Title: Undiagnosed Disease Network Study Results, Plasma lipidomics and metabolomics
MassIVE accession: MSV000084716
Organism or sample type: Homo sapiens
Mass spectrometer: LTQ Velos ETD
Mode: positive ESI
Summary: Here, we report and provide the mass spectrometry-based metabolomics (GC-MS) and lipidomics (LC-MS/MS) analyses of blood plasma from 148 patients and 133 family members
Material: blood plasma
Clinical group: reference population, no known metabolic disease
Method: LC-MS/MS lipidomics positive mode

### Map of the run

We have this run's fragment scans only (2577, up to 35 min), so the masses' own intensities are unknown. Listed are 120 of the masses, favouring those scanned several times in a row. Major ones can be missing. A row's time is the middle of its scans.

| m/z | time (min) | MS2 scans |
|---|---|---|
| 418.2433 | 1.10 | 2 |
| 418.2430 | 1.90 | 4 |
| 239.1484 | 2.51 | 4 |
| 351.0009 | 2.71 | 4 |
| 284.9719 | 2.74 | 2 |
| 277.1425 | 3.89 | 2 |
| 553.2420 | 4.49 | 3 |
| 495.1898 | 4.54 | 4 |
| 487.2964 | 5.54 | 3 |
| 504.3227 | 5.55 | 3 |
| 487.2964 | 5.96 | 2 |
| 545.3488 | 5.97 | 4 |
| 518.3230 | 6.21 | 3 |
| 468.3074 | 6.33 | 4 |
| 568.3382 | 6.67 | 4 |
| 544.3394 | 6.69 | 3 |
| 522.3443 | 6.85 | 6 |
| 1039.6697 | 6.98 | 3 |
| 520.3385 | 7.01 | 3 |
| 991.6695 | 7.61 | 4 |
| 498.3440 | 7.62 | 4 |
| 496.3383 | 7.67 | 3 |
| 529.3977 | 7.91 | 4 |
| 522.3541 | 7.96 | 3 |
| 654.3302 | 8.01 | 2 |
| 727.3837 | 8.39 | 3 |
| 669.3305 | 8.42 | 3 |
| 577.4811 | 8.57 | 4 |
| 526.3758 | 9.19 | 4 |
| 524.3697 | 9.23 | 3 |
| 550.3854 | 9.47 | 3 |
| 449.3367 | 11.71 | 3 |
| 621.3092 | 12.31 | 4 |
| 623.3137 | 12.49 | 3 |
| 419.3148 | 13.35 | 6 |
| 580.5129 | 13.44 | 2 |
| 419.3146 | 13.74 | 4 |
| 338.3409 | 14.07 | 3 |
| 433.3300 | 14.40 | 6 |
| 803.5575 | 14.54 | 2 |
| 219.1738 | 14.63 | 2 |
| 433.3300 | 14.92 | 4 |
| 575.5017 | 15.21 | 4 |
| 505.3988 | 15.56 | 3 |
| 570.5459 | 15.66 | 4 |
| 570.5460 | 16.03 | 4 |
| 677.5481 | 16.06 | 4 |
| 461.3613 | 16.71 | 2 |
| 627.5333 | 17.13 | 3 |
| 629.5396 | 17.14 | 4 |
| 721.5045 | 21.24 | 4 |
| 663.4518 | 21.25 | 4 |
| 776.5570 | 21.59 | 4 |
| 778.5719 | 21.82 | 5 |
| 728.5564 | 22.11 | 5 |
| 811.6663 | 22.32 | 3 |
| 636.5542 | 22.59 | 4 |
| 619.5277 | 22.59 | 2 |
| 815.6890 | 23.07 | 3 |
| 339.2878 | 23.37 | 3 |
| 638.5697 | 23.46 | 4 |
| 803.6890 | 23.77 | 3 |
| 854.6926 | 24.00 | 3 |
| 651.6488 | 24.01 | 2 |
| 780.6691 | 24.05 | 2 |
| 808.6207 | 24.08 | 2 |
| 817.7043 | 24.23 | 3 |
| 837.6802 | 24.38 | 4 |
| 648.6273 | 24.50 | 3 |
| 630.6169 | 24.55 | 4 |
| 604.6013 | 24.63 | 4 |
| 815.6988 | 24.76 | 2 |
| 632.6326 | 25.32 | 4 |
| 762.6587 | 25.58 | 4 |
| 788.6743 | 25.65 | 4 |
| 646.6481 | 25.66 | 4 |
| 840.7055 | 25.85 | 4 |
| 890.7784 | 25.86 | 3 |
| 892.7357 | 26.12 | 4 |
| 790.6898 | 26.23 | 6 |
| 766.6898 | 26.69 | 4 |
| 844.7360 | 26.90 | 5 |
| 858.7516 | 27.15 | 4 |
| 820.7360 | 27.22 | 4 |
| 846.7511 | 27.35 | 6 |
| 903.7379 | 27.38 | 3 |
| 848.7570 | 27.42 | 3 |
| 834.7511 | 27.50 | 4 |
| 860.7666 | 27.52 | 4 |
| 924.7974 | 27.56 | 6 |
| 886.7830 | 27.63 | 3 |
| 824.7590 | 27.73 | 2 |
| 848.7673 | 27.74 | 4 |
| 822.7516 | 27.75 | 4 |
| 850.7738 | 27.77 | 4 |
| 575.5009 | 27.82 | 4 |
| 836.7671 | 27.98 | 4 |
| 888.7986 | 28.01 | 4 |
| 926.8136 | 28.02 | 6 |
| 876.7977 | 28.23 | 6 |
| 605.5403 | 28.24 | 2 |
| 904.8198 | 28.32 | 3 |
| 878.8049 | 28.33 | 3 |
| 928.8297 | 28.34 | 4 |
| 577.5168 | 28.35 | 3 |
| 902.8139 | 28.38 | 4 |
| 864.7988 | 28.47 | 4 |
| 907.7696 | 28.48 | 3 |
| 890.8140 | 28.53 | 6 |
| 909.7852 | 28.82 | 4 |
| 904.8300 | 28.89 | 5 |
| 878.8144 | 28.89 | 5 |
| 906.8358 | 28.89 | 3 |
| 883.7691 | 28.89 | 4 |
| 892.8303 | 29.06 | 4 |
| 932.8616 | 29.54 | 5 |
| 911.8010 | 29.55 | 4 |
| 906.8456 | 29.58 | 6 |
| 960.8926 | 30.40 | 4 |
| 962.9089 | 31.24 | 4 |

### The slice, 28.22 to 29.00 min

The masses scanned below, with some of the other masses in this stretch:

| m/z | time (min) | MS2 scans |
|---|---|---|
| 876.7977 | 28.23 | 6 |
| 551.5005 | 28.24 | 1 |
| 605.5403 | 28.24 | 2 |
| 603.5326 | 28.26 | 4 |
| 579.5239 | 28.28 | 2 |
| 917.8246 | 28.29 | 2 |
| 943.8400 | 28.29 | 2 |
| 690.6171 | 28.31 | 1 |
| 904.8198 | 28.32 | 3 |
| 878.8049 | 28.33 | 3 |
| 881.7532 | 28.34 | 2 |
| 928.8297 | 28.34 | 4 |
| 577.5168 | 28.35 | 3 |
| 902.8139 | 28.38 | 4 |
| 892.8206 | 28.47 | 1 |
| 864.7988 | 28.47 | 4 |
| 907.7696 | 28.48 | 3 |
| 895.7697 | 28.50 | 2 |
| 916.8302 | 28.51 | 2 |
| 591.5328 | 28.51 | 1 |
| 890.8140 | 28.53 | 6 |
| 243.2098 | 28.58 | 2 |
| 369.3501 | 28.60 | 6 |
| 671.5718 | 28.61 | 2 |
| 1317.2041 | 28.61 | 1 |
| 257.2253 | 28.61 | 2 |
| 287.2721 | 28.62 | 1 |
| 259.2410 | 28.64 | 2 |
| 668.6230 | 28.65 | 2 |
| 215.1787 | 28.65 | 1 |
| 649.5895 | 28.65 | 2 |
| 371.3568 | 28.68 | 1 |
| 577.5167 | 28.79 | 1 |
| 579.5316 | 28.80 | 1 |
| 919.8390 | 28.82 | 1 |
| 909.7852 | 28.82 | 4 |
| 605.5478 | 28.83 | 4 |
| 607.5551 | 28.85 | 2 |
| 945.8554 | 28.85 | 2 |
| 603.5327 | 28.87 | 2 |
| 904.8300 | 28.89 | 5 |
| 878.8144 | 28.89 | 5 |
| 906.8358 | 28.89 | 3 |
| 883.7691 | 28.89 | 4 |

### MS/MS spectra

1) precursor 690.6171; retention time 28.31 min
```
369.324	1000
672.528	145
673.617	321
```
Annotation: Ion formula probably C47H80NO2+. A better scan would help confirm this. Much of the strong signal is not assigned to this ion.

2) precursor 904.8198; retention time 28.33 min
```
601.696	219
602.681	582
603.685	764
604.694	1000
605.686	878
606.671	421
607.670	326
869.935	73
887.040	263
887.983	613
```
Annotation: Ion formula probably C57H108NO6+. What was isolated is the M+2 isotope of that ion.

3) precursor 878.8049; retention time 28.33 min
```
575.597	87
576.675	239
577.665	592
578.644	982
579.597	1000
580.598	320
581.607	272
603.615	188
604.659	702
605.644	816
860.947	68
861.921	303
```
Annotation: Ion formula C55H106NO6+; adduct and structure open. What was isolated is the M+2 isotope of that ion.

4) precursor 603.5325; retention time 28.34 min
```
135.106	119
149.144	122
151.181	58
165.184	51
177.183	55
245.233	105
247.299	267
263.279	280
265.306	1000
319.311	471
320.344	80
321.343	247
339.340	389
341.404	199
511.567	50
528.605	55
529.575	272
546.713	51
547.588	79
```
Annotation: Ion formula C39H71O4+; adduct and structure open. A better scan would help confirm this.

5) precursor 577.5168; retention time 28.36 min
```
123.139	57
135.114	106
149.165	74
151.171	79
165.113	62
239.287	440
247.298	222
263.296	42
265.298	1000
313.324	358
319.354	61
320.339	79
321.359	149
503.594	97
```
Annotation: Ion formula C37H69O4+; adduct and structure open. A better scan would help confirm this.

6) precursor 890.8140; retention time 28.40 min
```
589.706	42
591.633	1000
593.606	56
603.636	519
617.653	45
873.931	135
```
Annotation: Ion formula C56H108NO6+; adduct and structure open. A better scan would help confirm this.

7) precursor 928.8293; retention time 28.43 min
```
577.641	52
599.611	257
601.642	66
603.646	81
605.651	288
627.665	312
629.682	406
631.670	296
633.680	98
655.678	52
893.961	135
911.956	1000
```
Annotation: Ion formula C59H110NO6+; adduct and structure open. A better scan would help confirm this.

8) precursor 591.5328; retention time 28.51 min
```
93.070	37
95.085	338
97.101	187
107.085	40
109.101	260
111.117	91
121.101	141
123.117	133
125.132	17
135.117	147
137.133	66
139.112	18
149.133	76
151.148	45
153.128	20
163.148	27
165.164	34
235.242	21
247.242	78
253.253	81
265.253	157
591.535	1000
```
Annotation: Ion formula C38H71O4+; adduct and structure open. Class: Glycerolipids.
Peak formulas, by exact mass: 591.535 = C38H71O4+ (precursor); 265.253 = C18H33O+; 253.253 = C17H33O+; 247.242 = C18H31+; 235.242 = C17H31+; 165.164 = C12H21+; 163.148 = C12H19+; 153.128 = C10H17O+; 151.148 = C11H19+; 149.133 = C11H17+; 139.112 = C9H15O+; 137.133 = C10H17+; 135.117 = C10H15+; 125.132 = C9H17+; 123.117 = C9H15+; 121.101 = C9H13+; 111.117 = C8H15+; 109.101 = C8H13+; 107.085 = C8H11+; 97.101 = C7H13+; 95.085 = C7H11+; 93.070 = C7H9+

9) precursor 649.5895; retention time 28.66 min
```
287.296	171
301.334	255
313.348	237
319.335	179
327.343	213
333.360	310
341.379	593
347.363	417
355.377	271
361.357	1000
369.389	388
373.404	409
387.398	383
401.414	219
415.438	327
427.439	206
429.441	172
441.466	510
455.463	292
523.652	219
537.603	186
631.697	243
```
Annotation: Ion formula probably C45H77O2+. A better scan would help confirm this. Much of the strong signal is not assigned to this ion.

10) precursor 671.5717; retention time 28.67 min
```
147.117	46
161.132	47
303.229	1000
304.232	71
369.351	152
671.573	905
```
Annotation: Tentative: CE 18:2 (C45H76O2, [M+Na]+). (cholesteryl ester).
Peak formulas, by exact mass: 671.573 = C45H76NaO2+ (precursor); 369.351 = C27H45+; 303.229 = C18H32NaO2+; 161.132 = C12H17+

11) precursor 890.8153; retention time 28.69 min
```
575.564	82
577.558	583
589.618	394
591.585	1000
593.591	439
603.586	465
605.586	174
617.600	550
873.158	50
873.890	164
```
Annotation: Ion formula probably C56H108NO6+.

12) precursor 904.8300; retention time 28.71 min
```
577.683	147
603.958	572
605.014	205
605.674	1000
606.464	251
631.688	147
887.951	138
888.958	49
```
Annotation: Ion formula probably C57H110NO6+.

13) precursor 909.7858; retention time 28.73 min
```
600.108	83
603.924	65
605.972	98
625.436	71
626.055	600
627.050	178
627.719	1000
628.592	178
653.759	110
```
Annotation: Ion formula C57H106NaO6+; adduct and structure open. A better scan would help confirm this.

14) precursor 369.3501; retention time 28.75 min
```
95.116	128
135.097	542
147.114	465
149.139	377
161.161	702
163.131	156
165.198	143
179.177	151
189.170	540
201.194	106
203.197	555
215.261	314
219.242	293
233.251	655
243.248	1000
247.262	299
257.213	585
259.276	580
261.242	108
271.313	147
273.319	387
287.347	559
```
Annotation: Ion formula probably C27H45+. A better scan would help confirm this. Much of the strong signal is not assigned to this ion.

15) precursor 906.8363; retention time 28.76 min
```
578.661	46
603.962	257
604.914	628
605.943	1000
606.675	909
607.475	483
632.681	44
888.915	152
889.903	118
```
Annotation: Ion formula probably C57H110NO6+. What was isolated is the M+2 isotope of that ion.

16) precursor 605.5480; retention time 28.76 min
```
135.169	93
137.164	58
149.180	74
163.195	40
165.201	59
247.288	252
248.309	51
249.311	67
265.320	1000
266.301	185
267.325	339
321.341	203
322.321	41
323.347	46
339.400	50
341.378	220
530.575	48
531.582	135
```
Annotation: Ion formula probably C39H73O4+. A better scan would help confirm this.

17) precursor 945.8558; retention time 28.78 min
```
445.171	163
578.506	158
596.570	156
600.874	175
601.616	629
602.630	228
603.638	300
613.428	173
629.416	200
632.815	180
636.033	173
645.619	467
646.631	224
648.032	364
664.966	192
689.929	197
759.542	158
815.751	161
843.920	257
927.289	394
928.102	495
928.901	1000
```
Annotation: Ion formula probably C59H113N2O6+. This ion alone may not settle the call.

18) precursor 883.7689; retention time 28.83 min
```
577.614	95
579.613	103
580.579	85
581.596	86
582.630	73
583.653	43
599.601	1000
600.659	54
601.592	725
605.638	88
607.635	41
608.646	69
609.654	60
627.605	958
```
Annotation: Ion formula C55H104NaO6+; adduct and structure open. Class: Glycerolipids. A better scan would help confirm this.
Peak formulas, by exact mass: 609.654 = C41H85O2+; 607.635 = C41H83O2+; 601.592 = C41H77O2+

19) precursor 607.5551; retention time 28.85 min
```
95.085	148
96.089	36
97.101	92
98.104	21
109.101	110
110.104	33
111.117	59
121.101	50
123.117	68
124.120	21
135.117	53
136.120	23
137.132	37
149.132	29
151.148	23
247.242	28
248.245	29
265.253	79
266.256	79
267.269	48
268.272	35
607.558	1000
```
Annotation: Ion formula probably C39H73O4+. What was isolated is the M+2 isotope of that ion.

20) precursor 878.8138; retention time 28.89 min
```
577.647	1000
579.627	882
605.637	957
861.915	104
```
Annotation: Ion formula probably C55H108NO6+.

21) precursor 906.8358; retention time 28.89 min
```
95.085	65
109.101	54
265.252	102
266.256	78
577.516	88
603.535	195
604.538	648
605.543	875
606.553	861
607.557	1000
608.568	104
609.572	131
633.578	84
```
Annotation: Ion formula C57H110NO6+; adduct and structure open. What was isolated is the M+2 isotope of that ion.

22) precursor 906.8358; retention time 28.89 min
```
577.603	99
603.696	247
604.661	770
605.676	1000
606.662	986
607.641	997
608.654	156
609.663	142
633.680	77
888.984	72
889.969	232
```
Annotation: Ion formula probably C57H110NO6+. What was isolated is the M+2 isotope of that ion.

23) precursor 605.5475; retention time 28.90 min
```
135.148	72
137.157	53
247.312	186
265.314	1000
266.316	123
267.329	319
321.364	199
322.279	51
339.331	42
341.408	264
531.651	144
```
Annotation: Ion formula C39H73O4+; adduct and structure open. A better scan would help confirm this.

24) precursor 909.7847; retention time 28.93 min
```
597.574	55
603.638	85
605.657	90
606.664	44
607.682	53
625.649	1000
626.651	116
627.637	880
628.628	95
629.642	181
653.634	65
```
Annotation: Ion formula C57H106NaO6+; adduct and structure open. A better scan would help confirm this.

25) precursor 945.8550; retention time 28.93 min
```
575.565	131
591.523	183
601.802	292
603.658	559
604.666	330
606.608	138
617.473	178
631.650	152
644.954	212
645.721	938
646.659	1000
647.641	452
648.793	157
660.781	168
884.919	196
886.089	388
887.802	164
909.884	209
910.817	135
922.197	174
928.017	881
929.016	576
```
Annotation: Ion formula probably C59H113N2O6+. This ion alone may not settle the call.

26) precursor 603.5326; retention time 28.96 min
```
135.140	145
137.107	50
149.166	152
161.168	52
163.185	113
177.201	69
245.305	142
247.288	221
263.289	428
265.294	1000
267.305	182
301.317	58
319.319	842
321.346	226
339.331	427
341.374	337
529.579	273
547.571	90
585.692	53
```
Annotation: Ion formula C39H71O4+; adduct and structure open. A better scan would help confirm this.

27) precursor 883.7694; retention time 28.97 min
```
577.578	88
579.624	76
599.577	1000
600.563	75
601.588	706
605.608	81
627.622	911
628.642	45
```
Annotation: C55H104NaO6+; most likely C55H104O6 as [M+Na]+. No structure assigned. Class: Glycerolipids. A better scan would help confirm this.
Peak formulas, by exact mass: 601.588 = C39H78NaO2+; 599.577 = C41H75O2+

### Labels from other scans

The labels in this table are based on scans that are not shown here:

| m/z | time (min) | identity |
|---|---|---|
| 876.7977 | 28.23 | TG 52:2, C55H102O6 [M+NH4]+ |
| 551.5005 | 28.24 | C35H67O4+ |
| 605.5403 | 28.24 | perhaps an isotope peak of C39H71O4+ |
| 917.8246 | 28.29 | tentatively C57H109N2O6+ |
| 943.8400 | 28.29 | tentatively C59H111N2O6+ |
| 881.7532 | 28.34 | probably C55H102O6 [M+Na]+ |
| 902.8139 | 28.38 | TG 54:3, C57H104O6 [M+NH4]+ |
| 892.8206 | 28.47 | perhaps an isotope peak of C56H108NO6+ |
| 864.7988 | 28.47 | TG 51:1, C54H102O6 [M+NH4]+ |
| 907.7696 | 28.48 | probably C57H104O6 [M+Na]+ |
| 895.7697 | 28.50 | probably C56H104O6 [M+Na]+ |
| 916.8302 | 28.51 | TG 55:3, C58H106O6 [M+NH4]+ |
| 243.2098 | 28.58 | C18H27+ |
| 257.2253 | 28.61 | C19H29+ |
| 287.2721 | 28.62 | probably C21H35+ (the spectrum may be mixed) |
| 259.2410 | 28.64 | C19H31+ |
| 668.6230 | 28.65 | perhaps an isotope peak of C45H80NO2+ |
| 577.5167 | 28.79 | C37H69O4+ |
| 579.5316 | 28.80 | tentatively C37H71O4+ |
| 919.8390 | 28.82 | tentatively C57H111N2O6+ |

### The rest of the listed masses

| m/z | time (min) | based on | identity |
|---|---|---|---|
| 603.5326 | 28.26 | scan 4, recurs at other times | probably C39H71O4+ (perhaps background, or a peak's tail) |
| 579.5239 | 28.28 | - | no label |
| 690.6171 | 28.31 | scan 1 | tentatively C47H80NO2+ (the spectrum may be mixed) |
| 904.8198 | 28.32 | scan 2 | perhaps an isotope peak of C57H108NO6+ |
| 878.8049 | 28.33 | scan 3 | perhaps an isotope peak of C55H106NO6+ |
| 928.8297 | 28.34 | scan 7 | probably C59H110NO6+ |
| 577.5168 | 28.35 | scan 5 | probably C37H69O4+ |
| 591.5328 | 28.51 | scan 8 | C38H71O4+ |
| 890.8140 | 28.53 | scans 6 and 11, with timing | probably [M+NH4]+ of the molecule that gives 895.7697 (C56H104O6) |
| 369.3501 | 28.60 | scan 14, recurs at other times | tentatively C27H45+ (the spectrum may be mixed) (perhaps background, or a peak's tail) |
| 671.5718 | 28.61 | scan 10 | tentatively CE 18:2 or an isomer, C45H76O2 [M+Na]+ |
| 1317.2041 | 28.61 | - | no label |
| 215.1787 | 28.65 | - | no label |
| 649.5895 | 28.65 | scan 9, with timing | probably [M+H]+ of the molecule that gives 671.5718 (tentatively CE 18:2 or an isomer) |
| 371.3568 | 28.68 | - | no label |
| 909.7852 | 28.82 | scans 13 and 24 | probably C57H106NaO6+ |
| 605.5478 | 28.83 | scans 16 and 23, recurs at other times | tentatively C39H73O4+ (perhaps background, or a peak's tail) |
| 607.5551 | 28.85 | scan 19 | perhaps an isotope peak of C39H73O4+ |
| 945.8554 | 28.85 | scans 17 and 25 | tentatively C59H113N2O6+ |
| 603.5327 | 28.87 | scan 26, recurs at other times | probably C39H71O4+ (perhaps background, or a peak's tail) |
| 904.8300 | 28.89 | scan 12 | tentatively C57H110NO6+ |
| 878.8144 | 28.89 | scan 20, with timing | probably [M+NH4]+ of the molecule that gives 883.7691 (C55H104O6) |
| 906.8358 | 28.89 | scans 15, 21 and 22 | perhaps an isotope peak of C57H110NO6+ |
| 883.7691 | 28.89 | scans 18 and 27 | probably C55H104O6 [M+Na]+ |

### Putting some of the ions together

- At 28.50 min, 2 masses probably come from one molecule, C56H104O6: 895.7697 [M+Na]+ and 890.8140 [M+NH4]+.
- At 28.61 min, 2 masses probably come from one molecule, tentatively CE 18:2 or an isomer (C45H76O2): 671.5718 [M+Na]+ and 649.5895 [M+H]+.
- At 28.89 min, 2 masses probably come from one molecule, C55H104O6: 883.7691 [M+Na]+ and 878.8144 [M+NH4]+.